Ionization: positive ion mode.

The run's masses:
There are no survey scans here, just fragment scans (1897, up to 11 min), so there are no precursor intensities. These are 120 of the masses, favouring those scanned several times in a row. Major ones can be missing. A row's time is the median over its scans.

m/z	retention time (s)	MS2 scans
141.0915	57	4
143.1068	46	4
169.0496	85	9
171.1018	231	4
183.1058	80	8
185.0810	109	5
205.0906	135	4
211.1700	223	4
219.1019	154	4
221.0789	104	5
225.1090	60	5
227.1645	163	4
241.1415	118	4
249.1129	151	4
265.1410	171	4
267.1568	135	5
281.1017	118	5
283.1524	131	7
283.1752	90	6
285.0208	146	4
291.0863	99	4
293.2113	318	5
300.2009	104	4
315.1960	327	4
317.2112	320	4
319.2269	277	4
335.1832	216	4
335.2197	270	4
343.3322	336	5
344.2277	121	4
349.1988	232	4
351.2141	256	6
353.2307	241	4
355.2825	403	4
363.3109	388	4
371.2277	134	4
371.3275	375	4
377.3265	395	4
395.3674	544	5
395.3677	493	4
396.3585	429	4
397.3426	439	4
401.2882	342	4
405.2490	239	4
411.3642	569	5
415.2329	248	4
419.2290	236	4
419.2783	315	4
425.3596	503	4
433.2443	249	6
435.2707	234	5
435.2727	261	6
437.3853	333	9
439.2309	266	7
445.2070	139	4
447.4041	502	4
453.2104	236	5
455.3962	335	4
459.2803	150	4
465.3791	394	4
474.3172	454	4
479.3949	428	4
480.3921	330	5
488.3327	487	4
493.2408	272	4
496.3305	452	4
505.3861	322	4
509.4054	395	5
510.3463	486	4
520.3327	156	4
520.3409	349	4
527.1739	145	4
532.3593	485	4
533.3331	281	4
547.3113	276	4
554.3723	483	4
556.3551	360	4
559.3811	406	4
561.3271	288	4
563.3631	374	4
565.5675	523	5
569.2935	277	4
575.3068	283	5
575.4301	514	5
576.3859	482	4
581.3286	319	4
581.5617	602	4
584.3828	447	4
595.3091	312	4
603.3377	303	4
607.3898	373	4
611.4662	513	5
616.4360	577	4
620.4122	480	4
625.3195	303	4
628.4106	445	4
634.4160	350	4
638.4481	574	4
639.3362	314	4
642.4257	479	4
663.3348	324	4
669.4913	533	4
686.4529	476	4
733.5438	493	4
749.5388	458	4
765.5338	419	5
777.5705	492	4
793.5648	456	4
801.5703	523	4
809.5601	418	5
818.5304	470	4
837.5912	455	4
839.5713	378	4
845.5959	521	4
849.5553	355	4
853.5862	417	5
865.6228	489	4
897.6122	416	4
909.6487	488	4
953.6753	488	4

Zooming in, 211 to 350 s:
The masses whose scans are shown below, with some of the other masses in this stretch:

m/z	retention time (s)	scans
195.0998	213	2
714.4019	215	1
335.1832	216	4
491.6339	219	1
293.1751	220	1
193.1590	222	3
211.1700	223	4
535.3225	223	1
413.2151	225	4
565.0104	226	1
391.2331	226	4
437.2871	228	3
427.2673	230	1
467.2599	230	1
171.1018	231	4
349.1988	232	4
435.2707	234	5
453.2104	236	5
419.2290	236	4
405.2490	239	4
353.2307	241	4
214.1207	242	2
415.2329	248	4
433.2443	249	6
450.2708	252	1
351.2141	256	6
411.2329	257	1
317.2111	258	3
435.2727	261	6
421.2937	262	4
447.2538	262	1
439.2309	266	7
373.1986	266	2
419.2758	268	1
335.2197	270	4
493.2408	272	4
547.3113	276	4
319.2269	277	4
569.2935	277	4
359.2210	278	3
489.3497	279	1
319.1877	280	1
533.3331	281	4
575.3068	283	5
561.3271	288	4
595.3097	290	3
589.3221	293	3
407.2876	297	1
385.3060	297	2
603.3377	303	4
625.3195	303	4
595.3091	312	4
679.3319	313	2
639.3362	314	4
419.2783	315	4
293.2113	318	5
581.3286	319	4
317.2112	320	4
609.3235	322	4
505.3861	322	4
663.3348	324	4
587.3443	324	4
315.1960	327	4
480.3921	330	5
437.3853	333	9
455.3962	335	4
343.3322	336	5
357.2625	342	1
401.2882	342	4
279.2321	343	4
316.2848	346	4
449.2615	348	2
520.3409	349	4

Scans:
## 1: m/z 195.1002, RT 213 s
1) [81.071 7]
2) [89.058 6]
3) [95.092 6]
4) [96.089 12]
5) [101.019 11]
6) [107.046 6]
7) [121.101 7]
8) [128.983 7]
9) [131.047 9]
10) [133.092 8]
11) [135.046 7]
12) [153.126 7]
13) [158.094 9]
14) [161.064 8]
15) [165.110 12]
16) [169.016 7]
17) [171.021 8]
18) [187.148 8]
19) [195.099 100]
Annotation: Tentative composition C9H16NaO3+. This scan alone may not settle the call.

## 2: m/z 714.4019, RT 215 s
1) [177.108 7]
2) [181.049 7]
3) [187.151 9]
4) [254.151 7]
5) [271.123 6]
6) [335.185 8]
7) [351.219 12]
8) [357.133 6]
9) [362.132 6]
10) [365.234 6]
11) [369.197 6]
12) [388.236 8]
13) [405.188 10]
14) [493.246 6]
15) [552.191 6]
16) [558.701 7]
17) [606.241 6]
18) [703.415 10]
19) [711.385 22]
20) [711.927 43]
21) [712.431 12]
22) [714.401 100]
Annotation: Tentative composition C34H61NNaO13+. This ion alone may not settle the call.

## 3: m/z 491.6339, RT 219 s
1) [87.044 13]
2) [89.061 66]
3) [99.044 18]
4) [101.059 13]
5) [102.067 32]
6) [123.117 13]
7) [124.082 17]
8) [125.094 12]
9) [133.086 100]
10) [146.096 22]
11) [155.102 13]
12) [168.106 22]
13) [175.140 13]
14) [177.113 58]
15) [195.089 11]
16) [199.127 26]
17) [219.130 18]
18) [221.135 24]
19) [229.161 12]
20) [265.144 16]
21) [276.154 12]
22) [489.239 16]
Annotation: Fragments with one fitting formula: 146.096 C10H12N+, 133.086 C6H13O3+, 123.117 C9H15+, 99.044 C5H7O2+, 87.044 C4H7O2+. No formula scored well. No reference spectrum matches.

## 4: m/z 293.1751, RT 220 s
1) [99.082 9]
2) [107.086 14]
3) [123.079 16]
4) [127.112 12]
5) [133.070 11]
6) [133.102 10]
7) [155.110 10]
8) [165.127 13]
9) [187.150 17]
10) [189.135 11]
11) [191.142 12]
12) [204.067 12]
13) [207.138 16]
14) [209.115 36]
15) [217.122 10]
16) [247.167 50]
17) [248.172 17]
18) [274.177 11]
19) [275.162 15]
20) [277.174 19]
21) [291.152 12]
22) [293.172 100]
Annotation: Fragments with one fitting formula: 127.112 C8H15O+, 107.086 C8H11+. No formula scored well. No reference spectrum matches.

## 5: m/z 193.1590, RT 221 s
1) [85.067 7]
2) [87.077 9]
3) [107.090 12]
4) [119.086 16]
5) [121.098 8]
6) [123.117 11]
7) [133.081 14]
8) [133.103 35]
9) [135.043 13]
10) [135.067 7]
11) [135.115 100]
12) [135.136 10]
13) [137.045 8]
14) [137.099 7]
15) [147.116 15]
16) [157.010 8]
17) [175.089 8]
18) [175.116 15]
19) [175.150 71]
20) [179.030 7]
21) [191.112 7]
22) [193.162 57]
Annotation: Mass differences fit C2H6O to 147.116. Fragments with one fitting formula: 147.116 C11H15+, 123.117 C9H15+. No formula scored well. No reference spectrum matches.

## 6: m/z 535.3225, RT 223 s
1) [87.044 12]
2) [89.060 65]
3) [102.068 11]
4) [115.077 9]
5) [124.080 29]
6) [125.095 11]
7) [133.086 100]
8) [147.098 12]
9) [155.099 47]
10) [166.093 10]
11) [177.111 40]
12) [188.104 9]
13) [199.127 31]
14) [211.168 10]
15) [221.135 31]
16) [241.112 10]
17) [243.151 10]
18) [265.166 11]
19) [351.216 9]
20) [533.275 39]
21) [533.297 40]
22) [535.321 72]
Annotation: Fragments with one fitting formula: 133.086 C6H13O3+, 89.060 C4H9O2+, 87.044 C4H7O2+. No formula scored well. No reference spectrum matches.

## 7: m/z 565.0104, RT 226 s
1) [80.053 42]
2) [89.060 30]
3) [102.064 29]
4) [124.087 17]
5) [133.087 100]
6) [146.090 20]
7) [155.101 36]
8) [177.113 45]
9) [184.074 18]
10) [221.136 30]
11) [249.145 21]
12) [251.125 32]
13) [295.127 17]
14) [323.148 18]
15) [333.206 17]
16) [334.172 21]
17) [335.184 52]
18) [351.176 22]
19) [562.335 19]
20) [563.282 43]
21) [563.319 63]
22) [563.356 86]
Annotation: Fragments with one fitting formula: 89.060 C4H9O2+. No formula scored well. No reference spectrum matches.

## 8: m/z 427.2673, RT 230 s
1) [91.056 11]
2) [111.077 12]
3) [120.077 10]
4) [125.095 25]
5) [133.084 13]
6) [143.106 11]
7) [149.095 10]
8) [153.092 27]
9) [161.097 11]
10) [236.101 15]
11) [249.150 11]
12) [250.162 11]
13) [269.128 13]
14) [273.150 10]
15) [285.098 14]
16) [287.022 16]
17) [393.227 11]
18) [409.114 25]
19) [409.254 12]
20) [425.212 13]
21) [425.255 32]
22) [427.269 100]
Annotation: Tentative composition C23H39O7+. This scan alone may not settle the call.

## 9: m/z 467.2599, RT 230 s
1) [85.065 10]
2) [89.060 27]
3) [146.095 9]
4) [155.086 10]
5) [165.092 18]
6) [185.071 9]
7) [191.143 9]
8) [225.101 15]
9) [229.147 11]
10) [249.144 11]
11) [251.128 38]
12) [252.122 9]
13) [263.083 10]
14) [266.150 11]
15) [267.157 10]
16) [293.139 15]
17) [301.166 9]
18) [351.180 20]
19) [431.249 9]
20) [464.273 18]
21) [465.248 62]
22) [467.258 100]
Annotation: Fragments with one fitting formula: 146.095 C10H12N+, 89.060 C4H9O2+, 85.065 C5H9O+. No formula scored well. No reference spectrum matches.

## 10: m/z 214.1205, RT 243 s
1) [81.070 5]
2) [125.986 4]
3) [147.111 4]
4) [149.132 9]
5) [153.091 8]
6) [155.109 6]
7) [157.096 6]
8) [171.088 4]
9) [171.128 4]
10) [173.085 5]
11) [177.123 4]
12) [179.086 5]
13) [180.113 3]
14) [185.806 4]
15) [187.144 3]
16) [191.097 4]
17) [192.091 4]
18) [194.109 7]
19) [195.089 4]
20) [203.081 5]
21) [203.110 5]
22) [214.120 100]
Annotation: Tentative composition C12H17NNaO+. This ion alone may not settle the call.

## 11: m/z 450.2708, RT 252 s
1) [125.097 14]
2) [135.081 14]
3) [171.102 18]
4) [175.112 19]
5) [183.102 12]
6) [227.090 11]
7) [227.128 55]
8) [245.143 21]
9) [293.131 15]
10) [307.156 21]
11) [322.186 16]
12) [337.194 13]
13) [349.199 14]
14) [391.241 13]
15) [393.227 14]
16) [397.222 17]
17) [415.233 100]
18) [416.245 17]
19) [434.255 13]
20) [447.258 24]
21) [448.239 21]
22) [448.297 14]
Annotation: Tentative composition C21H40NO9+.
Fragment ions:
  135.081 C9H11O+
  171.102 C9H15O3+
  175.112 C12H15O+
  183.102 C10H15O3+
  227.090 C11H15O5+
  227.128 C12H19O4+
  322.186 C14H28NO7+
  349.199 C20H29O5+
  397.222 C21H33O7+ loss of 2 H2O + NH3
  415.233 C21H35O8+ loss of H2O + NH3

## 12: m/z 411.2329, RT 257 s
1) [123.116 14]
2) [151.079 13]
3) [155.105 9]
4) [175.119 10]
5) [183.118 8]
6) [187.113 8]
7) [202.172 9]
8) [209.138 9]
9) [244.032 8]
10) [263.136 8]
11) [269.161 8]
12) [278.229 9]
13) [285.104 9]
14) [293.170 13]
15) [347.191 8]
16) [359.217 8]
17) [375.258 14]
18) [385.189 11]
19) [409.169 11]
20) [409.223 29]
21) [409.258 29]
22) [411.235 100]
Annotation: Fragments with one fitting formula: 123.116 C9H15+. No formula scored well. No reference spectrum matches.

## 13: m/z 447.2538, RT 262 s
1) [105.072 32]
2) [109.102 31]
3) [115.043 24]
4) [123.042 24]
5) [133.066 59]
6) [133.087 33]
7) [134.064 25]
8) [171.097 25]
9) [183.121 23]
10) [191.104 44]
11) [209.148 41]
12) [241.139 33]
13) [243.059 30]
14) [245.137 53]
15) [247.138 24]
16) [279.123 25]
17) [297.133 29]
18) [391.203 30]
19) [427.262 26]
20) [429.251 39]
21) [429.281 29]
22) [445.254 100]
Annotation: No formula scored well. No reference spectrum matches.

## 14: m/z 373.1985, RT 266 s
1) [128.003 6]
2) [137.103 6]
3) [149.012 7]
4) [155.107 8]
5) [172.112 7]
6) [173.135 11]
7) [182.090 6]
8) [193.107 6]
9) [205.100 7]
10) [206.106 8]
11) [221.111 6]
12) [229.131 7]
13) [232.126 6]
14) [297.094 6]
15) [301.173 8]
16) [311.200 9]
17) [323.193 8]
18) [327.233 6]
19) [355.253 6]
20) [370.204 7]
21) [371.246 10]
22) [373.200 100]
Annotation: Tentative composition C20H30NaO5+. This scan alone may not settle the call.

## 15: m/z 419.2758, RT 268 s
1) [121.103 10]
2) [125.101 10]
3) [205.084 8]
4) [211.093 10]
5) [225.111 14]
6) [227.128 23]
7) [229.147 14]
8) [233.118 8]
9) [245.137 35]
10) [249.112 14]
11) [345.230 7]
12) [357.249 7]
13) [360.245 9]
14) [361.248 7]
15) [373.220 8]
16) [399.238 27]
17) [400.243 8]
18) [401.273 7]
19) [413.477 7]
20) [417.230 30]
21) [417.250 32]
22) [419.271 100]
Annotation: No formula scored well. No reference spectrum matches.

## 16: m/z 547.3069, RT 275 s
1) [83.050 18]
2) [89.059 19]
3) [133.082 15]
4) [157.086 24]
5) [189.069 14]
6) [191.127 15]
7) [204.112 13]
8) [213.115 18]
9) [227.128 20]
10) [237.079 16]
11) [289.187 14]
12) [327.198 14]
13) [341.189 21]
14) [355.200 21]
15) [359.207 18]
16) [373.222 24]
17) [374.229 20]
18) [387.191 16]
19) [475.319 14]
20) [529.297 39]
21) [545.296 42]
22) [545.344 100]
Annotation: Mass differences fit H2O to 529.297. Fragments with one fitting formula: 157.086 C8H13O3+, 89.059 C4H9O2+. No formula scored well. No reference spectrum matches.

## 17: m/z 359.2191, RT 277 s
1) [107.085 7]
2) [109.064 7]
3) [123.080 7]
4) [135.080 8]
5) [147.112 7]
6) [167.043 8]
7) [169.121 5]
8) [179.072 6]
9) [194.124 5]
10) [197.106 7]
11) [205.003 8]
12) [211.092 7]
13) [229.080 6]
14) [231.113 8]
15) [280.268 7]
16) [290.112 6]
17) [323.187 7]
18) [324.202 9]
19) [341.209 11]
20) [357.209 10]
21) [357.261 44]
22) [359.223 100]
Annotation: Mass differences fit H2O to 341.209. Fragments with one fitting formula: 147.112 C6H15N2O2+, 135.080 C9H11O+, 123.080 C8H11O+, 109.064 C7H9O+, 107.085 C8H11+. No formula scored well. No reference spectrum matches.

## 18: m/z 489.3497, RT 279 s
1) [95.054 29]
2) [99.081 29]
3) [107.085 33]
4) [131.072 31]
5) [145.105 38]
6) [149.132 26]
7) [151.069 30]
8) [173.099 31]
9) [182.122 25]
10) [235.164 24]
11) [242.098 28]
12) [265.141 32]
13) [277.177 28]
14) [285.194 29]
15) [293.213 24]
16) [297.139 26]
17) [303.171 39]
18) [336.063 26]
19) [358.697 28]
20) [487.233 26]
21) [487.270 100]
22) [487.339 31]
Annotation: Fragments with one fitting formula: 149.132 C11H17+, 99.081 C6H11O+. No formula scored well. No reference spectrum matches.

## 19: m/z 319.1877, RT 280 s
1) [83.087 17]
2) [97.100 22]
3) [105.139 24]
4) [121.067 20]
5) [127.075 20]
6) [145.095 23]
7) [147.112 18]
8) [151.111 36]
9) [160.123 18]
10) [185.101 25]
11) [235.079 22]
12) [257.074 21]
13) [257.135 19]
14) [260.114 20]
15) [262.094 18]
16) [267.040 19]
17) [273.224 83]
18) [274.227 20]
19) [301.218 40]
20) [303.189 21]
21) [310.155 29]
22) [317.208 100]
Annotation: Mass differences fit C3H9N to 260.114. No formula scored well. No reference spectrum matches.

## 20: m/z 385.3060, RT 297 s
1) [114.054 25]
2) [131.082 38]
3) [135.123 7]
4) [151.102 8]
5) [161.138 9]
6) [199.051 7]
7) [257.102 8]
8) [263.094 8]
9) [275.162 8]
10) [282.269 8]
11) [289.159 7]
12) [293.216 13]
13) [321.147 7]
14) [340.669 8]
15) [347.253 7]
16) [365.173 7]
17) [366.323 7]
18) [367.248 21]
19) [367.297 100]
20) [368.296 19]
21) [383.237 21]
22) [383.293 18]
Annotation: Tentative composition C21H41N2O4+. This scan alone may not settle the call.

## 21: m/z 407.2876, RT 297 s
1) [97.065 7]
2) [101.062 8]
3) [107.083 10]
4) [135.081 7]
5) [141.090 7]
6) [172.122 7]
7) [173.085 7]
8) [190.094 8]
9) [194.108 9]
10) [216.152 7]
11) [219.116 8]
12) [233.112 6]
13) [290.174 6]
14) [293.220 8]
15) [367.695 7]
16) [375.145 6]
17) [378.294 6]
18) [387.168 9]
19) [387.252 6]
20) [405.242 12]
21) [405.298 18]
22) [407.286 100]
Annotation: Tentative composition C21H40N2NaO4+. This ion alone may not settle the call.

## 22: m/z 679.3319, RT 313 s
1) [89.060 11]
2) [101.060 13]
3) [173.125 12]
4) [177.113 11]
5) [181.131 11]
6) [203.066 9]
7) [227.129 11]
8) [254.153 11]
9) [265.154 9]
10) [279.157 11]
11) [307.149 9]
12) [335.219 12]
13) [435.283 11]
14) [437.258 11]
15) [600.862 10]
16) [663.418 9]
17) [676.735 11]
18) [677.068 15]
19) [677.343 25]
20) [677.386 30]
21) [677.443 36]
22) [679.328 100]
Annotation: Fragments with one fitting formula: 101.060 C5H9O2+, 89.060 C4H9O2+. No formula scored well. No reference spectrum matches.

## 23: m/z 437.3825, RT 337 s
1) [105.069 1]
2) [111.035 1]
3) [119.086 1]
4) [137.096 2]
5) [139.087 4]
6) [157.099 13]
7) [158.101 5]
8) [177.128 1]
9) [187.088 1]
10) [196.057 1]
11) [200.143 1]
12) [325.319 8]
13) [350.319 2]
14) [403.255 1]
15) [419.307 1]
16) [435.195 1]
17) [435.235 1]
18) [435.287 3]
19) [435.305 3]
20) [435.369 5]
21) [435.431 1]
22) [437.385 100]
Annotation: Fragments with one fitting formula: 139.087 C7H11N2O+, 137.096 C9H13O+, 119.086 C9H11+, 105.069 C8H9+. No formula scored well. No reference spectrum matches.

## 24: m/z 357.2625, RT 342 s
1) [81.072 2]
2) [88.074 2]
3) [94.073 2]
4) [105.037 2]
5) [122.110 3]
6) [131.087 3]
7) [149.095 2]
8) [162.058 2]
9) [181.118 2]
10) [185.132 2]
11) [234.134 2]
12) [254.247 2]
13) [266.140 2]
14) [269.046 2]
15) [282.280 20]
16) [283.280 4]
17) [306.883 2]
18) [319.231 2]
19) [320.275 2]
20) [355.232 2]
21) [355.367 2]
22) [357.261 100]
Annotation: Tentative composition C18H38NaO5+. This ion alone may not settle the call.

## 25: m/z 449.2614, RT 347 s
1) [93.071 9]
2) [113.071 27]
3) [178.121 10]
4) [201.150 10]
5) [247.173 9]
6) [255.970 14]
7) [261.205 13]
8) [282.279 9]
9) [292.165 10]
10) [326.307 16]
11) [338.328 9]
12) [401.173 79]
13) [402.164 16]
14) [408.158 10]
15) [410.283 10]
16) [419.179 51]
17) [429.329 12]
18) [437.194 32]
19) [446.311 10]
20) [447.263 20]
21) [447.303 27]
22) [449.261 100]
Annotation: Tentative composition C22H38N2NaO6+. This ion alone may not settle the call. Some main peaks are unassigned, so the spectrum may be mixed.

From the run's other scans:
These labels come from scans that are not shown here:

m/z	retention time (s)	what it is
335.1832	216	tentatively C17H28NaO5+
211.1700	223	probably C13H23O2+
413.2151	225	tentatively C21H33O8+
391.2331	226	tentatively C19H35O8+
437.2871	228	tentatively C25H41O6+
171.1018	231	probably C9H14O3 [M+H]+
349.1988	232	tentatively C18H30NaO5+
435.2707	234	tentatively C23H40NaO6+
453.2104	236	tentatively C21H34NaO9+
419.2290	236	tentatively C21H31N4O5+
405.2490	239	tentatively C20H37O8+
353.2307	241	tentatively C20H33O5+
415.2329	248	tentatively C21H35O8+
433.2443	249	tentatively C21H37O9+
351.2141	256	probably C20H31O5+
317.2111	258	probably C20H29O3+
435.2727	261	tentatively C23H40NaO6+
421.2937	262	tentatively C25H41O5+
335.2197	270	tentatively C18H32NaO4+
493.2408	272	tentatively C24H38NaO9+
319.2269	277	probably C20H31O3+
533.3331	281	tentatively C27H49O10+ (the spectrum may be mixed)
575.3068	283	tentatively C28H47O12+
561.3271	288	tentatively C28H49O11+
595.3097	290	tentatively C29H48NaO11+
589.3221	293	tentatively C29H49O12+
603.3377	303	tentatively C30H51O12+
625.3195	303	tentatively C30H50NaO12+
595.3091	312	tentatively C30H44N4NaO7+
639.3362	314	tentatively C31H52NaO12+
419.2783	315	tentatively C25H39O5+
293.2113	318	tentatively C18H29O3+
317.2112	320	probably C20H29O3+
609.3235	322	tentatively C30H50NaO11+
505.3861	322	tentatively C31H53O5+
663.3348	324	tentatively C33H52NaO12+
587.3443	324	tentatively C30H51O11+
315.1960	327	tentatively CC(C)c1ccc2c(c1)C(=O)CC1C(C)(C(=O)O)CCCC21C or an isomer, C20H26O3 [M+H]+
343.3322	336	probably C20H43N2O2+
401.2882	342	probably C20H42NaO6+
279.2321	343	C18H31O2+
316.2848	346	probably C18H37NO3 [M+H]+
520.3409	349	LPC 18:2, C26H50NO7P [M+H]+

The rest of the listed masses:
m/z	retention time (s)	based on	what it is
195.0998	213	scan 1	tentatively C9H16NaO3+
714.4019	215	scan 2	tentatively C34H61NNaO13+, in a PEG-type series, so probably a contaminant
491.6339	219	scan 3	no label
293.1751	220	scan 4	no label
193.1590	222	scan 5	no label
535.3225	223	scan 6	no label
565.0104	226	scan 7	no label
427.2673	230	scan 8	tentatively C23H39O7+
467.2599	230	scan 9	no label
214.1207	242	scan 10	tentatively C12H17NNaO+
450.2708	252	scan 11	tentatively C21H40NO9+
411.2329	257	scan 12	no label
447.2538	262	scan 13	no label
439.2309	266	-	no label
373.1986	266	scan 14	tentatively C20H30NaO5+
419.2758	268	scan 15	no label
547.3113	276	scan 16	no label
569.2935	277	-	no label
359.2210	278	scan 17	no label
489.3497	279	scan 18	no label
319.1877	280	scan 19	no label
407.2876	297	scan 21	tentatively C21H40N2NaO4+
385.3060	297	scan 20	tentatively C21H41N2O4+
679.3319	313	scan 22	no label
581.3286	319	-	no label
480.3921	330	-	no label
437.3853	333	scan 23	no label
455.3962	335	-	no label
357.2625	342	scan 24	tentatively C18H38NaO5+
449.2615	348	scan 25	tentatively C22H38N2NaO6+ (the spectrum may be mixed)